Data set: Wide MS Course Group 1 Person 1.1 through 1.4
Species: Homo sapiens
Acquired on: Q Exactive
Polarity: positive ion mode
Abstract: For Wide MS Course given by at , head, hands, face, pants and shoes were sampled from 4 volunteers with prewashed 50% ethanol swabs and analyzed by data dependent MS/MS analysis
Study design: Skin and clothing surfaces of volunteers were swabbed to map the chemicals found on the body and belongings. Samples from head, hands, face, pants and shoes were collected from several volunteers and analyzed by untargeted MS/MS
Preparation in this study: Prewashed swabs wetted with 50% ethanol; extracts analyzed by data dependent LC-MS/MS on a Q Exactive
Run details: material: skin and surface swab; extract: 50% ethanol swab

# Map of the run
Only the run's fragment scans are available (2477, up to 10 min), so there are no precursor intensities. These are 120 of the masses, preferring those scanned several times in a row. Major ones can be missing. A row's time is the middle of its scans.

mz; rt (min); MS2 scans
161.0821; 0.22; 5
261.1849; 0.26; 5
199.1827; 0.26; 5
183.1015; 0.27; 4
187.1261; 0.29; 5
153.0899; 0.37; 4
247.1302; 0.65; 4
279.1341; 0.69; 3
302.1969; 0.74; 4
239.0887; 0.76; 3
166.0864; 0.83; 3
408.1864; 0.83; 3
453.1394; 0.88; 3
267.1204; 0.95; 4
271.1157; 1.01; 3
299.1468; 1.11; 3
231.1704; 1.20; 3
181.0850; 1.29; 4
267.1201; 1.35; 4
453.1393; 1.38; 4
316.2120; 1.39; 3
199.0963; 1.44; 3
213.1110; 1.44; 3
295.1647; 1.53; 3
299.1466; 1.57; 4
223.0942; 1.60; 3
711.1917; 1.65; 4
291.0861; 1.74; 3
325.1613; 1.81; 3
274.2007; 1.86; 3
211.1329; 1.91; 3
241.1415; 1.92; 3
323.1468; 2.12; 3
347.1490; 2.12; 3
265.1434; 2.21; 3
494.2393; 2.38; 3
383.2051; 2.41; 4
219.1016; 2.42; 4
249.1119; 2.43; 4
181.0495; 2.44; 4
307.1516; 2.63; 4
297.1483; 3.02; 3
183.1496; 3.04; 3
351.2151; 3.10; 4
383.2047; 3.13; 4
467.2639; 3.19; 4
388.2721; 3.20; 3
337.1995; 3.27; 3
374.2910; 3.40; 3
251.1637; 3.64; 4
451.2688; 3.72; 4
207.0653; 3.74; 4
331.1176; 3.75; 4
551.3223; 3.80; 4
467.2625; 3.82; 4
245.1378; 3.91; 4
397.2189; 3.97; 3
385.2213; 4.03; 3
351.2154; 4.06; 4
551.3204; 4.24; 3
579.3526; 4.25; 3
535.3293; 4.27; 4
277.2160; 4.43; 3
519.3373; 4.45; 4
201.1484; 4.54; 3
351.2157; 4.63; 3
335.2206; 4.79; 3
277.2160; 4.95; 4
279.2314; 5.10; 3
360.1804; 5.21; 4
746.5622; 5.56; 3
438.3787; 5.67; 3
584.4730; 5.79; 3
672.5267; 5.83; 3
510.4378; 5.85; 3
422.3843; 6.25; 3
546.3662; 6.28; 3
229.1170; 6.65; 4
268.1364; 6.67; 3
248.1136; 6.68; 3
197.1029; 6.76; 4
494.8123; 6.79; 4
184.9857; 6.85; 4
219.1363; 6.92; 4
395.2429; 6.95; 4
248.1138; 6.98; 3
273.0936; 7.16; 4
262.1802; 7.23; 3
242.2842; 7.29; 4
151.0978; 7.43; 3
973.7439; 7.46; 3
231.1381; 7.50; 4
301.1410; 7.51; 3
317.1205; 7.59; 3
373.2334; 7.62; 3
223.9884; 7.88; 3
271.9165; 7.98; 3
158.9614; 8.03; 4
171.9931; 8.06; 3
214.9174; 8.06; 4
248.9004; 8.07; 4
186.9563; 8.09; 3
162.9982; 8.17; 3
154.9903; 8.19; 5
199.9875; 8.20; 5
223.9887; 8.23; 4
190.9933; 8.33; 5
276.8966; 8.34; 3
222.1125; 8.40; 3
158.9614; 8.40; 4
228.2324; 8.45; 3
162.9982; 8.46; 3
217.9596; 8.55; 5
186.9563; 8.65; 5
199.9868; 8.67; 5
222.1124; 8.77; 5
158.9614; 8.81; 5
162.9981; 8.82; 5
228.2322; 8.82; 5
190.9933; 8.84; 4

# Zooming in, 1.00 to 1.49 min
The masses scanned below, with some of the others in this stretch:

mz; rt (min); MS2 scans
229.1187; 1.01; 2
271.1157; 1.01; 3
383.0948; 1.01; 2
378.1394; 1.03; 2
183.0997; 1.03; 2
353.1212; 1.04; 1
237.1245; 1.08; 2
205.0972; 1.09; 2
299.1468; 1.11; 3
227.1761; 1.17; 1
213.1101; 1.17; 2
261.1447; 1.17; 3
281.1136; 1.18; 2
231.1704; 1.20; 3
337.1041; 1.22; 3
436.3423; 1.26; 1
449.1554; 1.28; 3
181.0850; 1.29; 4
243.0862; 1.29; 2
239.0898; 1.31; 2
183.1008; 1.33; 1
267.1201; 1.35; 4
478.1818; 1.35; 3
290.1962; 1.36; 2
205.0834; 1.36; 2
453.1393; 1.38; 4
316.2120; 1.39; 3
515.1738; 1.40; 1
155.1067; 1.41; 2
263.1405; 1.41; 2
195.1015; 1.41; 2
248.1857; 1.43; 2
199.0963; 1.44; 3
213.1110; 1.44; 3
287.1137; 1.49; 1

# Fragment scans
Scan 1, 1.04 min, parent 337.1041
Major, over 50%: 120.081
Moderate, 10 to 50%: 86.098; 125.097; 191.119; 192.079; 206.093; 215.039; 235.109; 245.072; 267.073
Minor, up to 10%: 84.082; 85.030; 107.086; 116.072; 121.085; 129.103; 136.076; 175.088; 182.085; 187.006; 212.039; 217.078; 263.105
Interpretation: By mass alone: 136.076 C8H10NO+, 120.081 C8H10N+, 107.086 C8H11+, 84.082 C5H10N+. Commonly read as 120.081 (phenylalanine immonium), though other structures fit.

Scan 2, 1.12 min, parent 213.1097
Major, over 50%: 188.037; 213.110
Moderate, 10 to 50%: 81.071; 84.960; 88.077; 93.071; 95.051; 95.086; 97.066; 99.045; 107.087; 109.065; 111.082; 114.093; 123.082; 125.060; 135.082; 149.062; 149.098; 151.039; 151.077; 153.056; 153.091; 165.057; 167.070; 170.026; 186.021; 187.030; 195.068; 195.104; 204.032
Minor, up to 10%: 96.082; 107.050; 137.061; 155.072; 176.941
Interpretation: No confident match or formula.

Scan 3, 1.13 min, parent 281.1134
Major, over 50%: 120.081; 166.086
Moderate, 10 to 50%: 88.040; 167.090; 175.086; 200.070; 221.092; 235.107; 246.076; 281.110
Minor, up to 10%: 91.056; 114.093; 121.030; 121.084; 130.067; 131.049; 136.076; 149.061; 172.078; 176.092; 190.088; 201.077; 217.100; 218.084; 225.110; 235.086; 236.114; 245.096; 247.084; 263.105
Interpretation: Asp-Phe, C13H16N2O5, [M+H]+, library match (level 2). SMILES NC(CC(=O)O)C(=O)NC(Cc1ccccc1)C(=O)O.
Assigned peaks: 88.040 C3H6NO2+; 120.081 C8H10N+ phenylalanine immonium; 131.049 C9H7O+; 166.086 C9H12NO2+ (*NC(Cc1ccccc1)C(=O)O); 175.086 C10H11N2O+; 200.070 C12H10NO2+; 221.092 C11H13N2O3+ (*C(N)C(=O)NC(Cc1ccccc1)C(=O)O); 235.107 C12H15N2O3+; 246.076 C13H12NO4+

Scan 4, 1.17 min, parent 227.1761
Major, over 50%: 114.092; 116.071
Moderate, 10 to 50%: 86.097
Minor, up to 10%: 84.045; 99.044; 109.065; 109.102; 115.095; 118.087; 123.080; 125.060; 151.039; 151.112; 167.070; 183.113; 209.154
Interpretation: Ion formula C12H23N2O2+; adduct and structure open. (p = 0.92). Class: Carboxylic acids and derivatives.
Assigned peaks: 86.097 C5H12N+; 114.092 C6H12NO+; 116.071 C5H10NO2+; 183.113 C9H15N2O2+

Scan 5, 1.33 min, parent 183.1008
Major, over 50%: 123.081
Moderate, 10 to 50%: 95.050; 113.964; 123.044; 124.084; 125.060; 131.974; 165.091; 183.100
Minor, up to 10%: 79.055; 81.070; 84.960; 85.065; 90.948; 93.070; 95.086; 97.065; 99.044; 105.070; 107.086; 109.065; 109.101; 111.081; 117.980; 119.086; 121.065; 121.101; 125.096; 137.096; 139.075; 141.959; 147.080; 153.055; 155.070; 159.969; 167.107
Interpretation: Ion C10H15O3+, likely [M+H]+ of C10H14O3; structure open. (p = 0.76).
Assigned peaks: 81.070 C6H9+; 85.065 C5H9O+; 93.070 C7H9+; 95.050 C6H7O+; 95.086 C7H11+; 97.065 C6H9O+; 99.044 C5H7O2+; 107.086 C8H11+; 109.065 C7H9O+; 111.081 C7H11O+; 119.086 C9H11+; 123.044 C7H7O2+; 125.060 C7H9O2+; 137.096 C9H13O+; 153.055 C8H9O3+; 155.070 C8H11O3+; 165.091 C10H13O2+; 183.100 precursor

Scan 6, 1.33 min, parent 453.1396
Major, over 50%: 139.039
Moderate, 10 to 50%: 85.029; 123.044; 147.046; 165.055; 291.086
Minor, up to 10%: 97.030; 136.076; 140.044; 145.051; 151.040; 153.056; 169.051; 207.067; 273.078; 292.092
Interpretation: Tentatively Catechin 7-O-glucopyranoside, OCC1OC(Oc2cc(O)c3c(c2)OC(c2ccc(O)c(O)c2)C(O)C3)C(O)C(O)C1O or a related isomer (C21H24O11, [M+H]+). (p = 0.50).
Assigned peaks: 85.029 C4H5O2+; 123.044 C7H7O2+; 139.039 C7H7O3+; 165.055 C9H9O3+; 291.086 C15H15O6+

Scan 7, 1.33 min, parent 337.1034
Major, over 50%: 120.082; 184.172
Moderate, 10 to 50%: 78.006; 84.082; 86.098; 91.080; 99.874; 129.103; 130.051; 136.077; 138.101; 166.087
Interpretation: By mass alone: 166.087 C9H12NO2+, 129.103 C6H13N2O+, 84.082 C5H10N+.

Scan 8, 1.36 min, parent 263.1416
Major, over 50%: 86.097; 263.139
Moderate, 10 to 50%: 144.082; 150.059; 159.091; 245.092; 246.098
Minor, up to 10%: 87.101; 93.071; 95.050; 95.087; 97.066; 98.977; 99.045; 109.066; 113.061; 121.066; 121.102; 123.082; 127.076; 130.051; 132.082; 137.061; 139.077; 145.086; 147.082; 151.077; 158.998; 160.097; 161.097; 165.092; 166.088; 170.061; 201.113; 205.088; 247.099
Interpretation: By mass alone: 86.097 C5H12N+. Commonly read as 86.097 (leucine or isoleucine immonium), though other structures fit. Formula candidates: C11H23N2O3S+, score 0.11. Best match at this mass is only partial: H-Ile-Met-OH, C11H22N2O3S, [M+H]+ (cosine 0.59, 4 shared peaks).

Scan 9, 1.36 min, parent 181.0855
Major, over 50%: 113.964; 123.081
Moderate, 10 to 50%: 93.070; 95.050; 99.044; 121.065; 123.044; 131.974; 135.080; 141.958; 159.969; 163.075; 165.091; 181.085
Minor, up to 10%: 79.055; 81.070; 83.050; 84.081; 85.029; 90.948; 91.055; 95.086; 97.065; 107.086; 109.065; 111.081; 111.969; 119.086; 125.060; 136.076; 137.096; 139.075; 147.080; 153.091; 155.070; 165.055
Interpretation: Tentative composition C10H13O3+. (p = 0.67).
Assigned peaks: 83.050 C5H7O+; 91.055 C7H7+; 93.070 C7H9+; 95.050 C6H7O+; 95.086 C7H11+; 97.065 C6H9O+; 99.044 C5H7O2+; 107.086 C8H11+; 109.065 C7H9O+; 111.081 C7H11O+; 119.086 C9H11+; 121.065 C8H9O+; 123.044 C7H7O2+; 125.060 C7H9O2+; 135.080 C9H11O+; 137.096 C9H13O+; 139.075 C8H11O2+; 153.091 C9H13O2+; 163.075 C10H11O2+; 165.055 C9H9O3+; 181.085 precursor

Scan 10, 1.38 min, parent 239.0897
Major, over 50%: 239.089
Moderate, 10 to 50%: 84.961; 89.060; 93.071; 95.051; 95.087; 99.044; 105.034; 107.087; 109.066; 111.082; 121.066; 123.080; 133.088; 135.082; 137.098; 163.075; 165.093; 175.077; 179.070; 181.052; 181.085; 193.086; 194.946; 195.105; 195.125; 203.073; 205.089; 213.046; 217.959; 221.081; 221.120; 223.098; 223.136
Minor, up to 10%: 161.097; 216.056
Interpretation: Tentative composition C10H16NaO5+. This ion alone may not settle the call.

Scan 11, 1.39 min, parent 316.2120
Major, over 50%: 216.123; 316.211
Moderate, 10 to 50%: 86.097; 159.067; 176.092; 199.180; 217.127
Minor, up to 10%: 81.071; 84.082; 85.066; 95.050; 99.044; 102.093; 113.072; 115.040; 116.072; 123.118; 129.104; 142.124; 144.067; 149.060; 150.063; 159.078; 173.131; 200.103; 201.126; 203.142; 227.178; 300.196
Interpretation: Ion C16H30NO5+, likely [M+H]+ of C16H29NO5; structure open. (p = 0.71).
Assigned peaks: 86.097 C5H12N+; 99.044 C5H7O2+; 149.060 C9H9O2+; 176.092 C7H14NO4+; 216.123 C10H18NO4+; 316.211 precursor
Candidates for C16H29NO5 [M+H]+, with the chance of each: COC(=O)CCC(=O)OCCN1C(C)(C)CC(O)CC1(C)C: 8%; C=C(CC(=O)OC)OOCCN1C(C)(C)CC(O)CC1(C)C: 3%; not listed: 89%

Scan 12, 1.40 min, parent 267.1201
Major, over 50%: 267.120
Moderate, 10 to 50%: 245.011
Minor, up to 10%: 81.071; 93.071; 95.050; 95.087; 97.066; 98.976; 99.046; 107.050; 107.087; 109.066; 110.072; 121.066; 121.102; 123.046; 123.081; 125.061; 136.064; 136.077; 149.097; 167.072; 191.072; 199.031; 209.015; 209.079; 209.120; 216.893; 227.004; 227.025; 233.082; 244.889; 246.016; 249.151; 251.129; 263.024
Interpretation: Tentative composition C12H20NaO5+. This scan alone may not settle the call.

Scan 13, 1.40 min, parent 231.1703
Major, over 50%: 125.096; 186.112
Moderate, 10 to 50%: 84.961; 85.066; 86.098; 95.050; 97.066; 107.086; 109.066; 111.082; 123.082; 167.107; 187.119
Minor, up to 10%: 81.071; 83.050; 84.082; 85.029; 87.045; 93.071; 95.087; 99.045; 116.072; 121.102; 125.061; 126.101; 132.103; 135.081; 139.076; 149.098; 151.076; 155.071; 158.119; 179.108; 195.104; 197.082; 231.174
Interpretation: Ion C11H23N2O3+, likely [M+H]+ of C11H22N2O3; structure open. This scan alone may not settle the call. (p = 0.88).
Assigned peaks: 87.045 C4H7O2+; 107.086 C8H11+; 116.072 C5H10NO2+; 121.102 C9H13+; 139.076 C8H11O2+; 167.107 C10H15O2+; 186.112 C9H16NO3+

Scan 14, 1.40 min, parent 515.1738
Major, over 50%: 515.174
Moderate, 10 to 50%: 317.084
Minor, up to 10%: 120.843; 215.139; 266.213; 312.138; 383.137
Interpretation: Tentative composition C21H32NaO13+. (p = 0.85).
Assigned peaks: 317.084 C11H18NaO9+; 515.174 precursor
Candidates for C21H32O13 [M+Na]+, with the chance of each: COc1cc(C(O)CCO)ccc1OC1OC(CO)C(O)C(O)C1OC1OCC(O)(CO)C1O: 13%; COc1cc(COC2OC(COC3OCC(O)(CO)C3O)C(O)C(O)C2O)cc(OC)c1OC: 5%; not listed: 82%

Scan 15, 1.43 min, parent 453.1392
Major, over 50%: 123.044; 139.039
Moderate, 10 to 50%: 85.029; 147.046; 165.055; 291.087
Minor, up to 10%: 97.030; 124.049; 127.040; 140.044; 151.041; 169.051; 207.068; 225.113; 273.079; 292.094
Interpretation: Tentatively Catechin 7-O-glucopyranoside, OCC1OC(Oc2cc(O)c3c(c2)OC(c2ccc(O)c(O)c2)C(O)C3)C(O)C(O)C1O or a related isomer (C21H24O11, [M+H]+). (p = 0.50).
Assigned peaks: 85.029 C4H5O2+; 123.044 C7H7O2+; 139.039 C7H7O3+; 165.055 C9H9O3+; 291.087 C15H15O6+

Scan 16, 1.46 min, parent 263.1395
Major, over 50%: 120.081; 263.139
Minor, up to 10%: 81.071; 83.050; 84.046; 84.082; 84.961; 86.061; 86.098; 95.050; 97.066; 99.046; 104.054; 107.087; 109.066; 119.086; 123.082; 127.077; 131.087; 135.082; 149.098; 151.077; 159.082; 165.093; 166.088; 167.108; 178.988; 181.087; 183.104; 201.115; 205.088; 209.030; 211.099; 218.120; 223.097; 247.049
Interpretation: Tentative composition C14H19N2O3+. (p = 0.59). Class: Carboxylic acids and derivatives.
Assigned peaks: 120.081 C8H10N+; 263.139 precursor

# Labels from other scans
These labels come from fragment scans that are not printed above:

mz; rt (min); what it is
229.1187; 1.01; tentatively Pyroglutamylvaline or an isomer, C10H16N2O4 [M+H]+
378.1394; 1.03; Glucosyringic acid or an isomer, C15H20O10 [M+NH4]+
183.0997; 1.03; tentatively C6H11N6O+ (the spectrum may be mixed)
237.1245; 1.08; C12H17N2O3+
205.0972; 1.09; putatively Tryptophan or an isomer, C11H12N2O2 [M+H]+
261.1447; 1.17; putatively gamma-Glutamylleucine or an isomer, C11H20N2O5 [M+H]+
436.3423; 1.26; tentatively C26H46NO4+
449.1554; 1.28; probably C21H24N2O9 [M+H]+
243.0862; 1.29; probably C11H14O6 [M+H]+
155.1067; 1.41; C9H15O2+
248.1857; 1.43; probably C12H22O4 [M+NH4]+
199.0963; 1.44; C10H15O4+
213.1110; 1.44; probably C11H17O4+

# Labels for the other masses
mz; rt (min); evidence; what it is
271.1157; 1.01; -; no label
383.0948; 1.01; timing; probably [M+Na]+ of the molecule that gives 378.1394 (Glucosyringic acid or an isomer)
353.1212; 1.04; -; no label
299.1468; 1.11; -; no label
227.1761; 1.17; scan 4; C12H23N2O2+
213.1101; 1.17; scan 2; no label
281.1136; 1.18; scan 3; putatively Asp-Phe, C13H16N2O5 [M+H]+
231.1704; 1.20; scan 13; probably C11H22N2O3 [M+H]+
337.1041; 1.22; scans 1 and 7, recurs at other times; no label (perhaps background, or a peak's tail)
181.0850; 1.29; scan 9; tentatively C10H13O3+
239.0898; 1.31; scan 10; tentatively C10H16NaO5+
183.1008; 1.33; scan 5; probably C10H14O3 [M+H]+
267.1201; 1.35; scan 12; tentatively C12H20NaO5+
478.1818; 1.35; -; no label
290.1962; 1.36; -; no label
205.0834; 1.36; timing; probably [M+Na]+ of the molecule that gives 183.1008 (C10H14O3)
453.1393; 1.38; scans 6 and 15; tentatively Catechin 7-O-glucopyranoside or an isomer, C21H24O11 [M+H]+
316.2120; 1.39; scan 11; probably C16H29NO5 [M+H]+
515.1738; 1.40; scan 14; tentatively C21H32NaO13+
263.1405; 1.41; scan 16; tentatively C14H19N2O3+
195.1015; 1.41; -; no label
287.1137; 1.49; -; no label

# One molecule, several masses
- At 1.03 min, 2 masses probably come from one molecule, Glucosyringic acid or an isomer (C15H20O10): 378.1394 [M+NH4]+ and 383.0948 [M+Na]+.
- At 1.33 min, 2 masses probably come from one molecule, C10H14O3: 183.1008 [M+H]+ and 205.0834 [M+Na]+.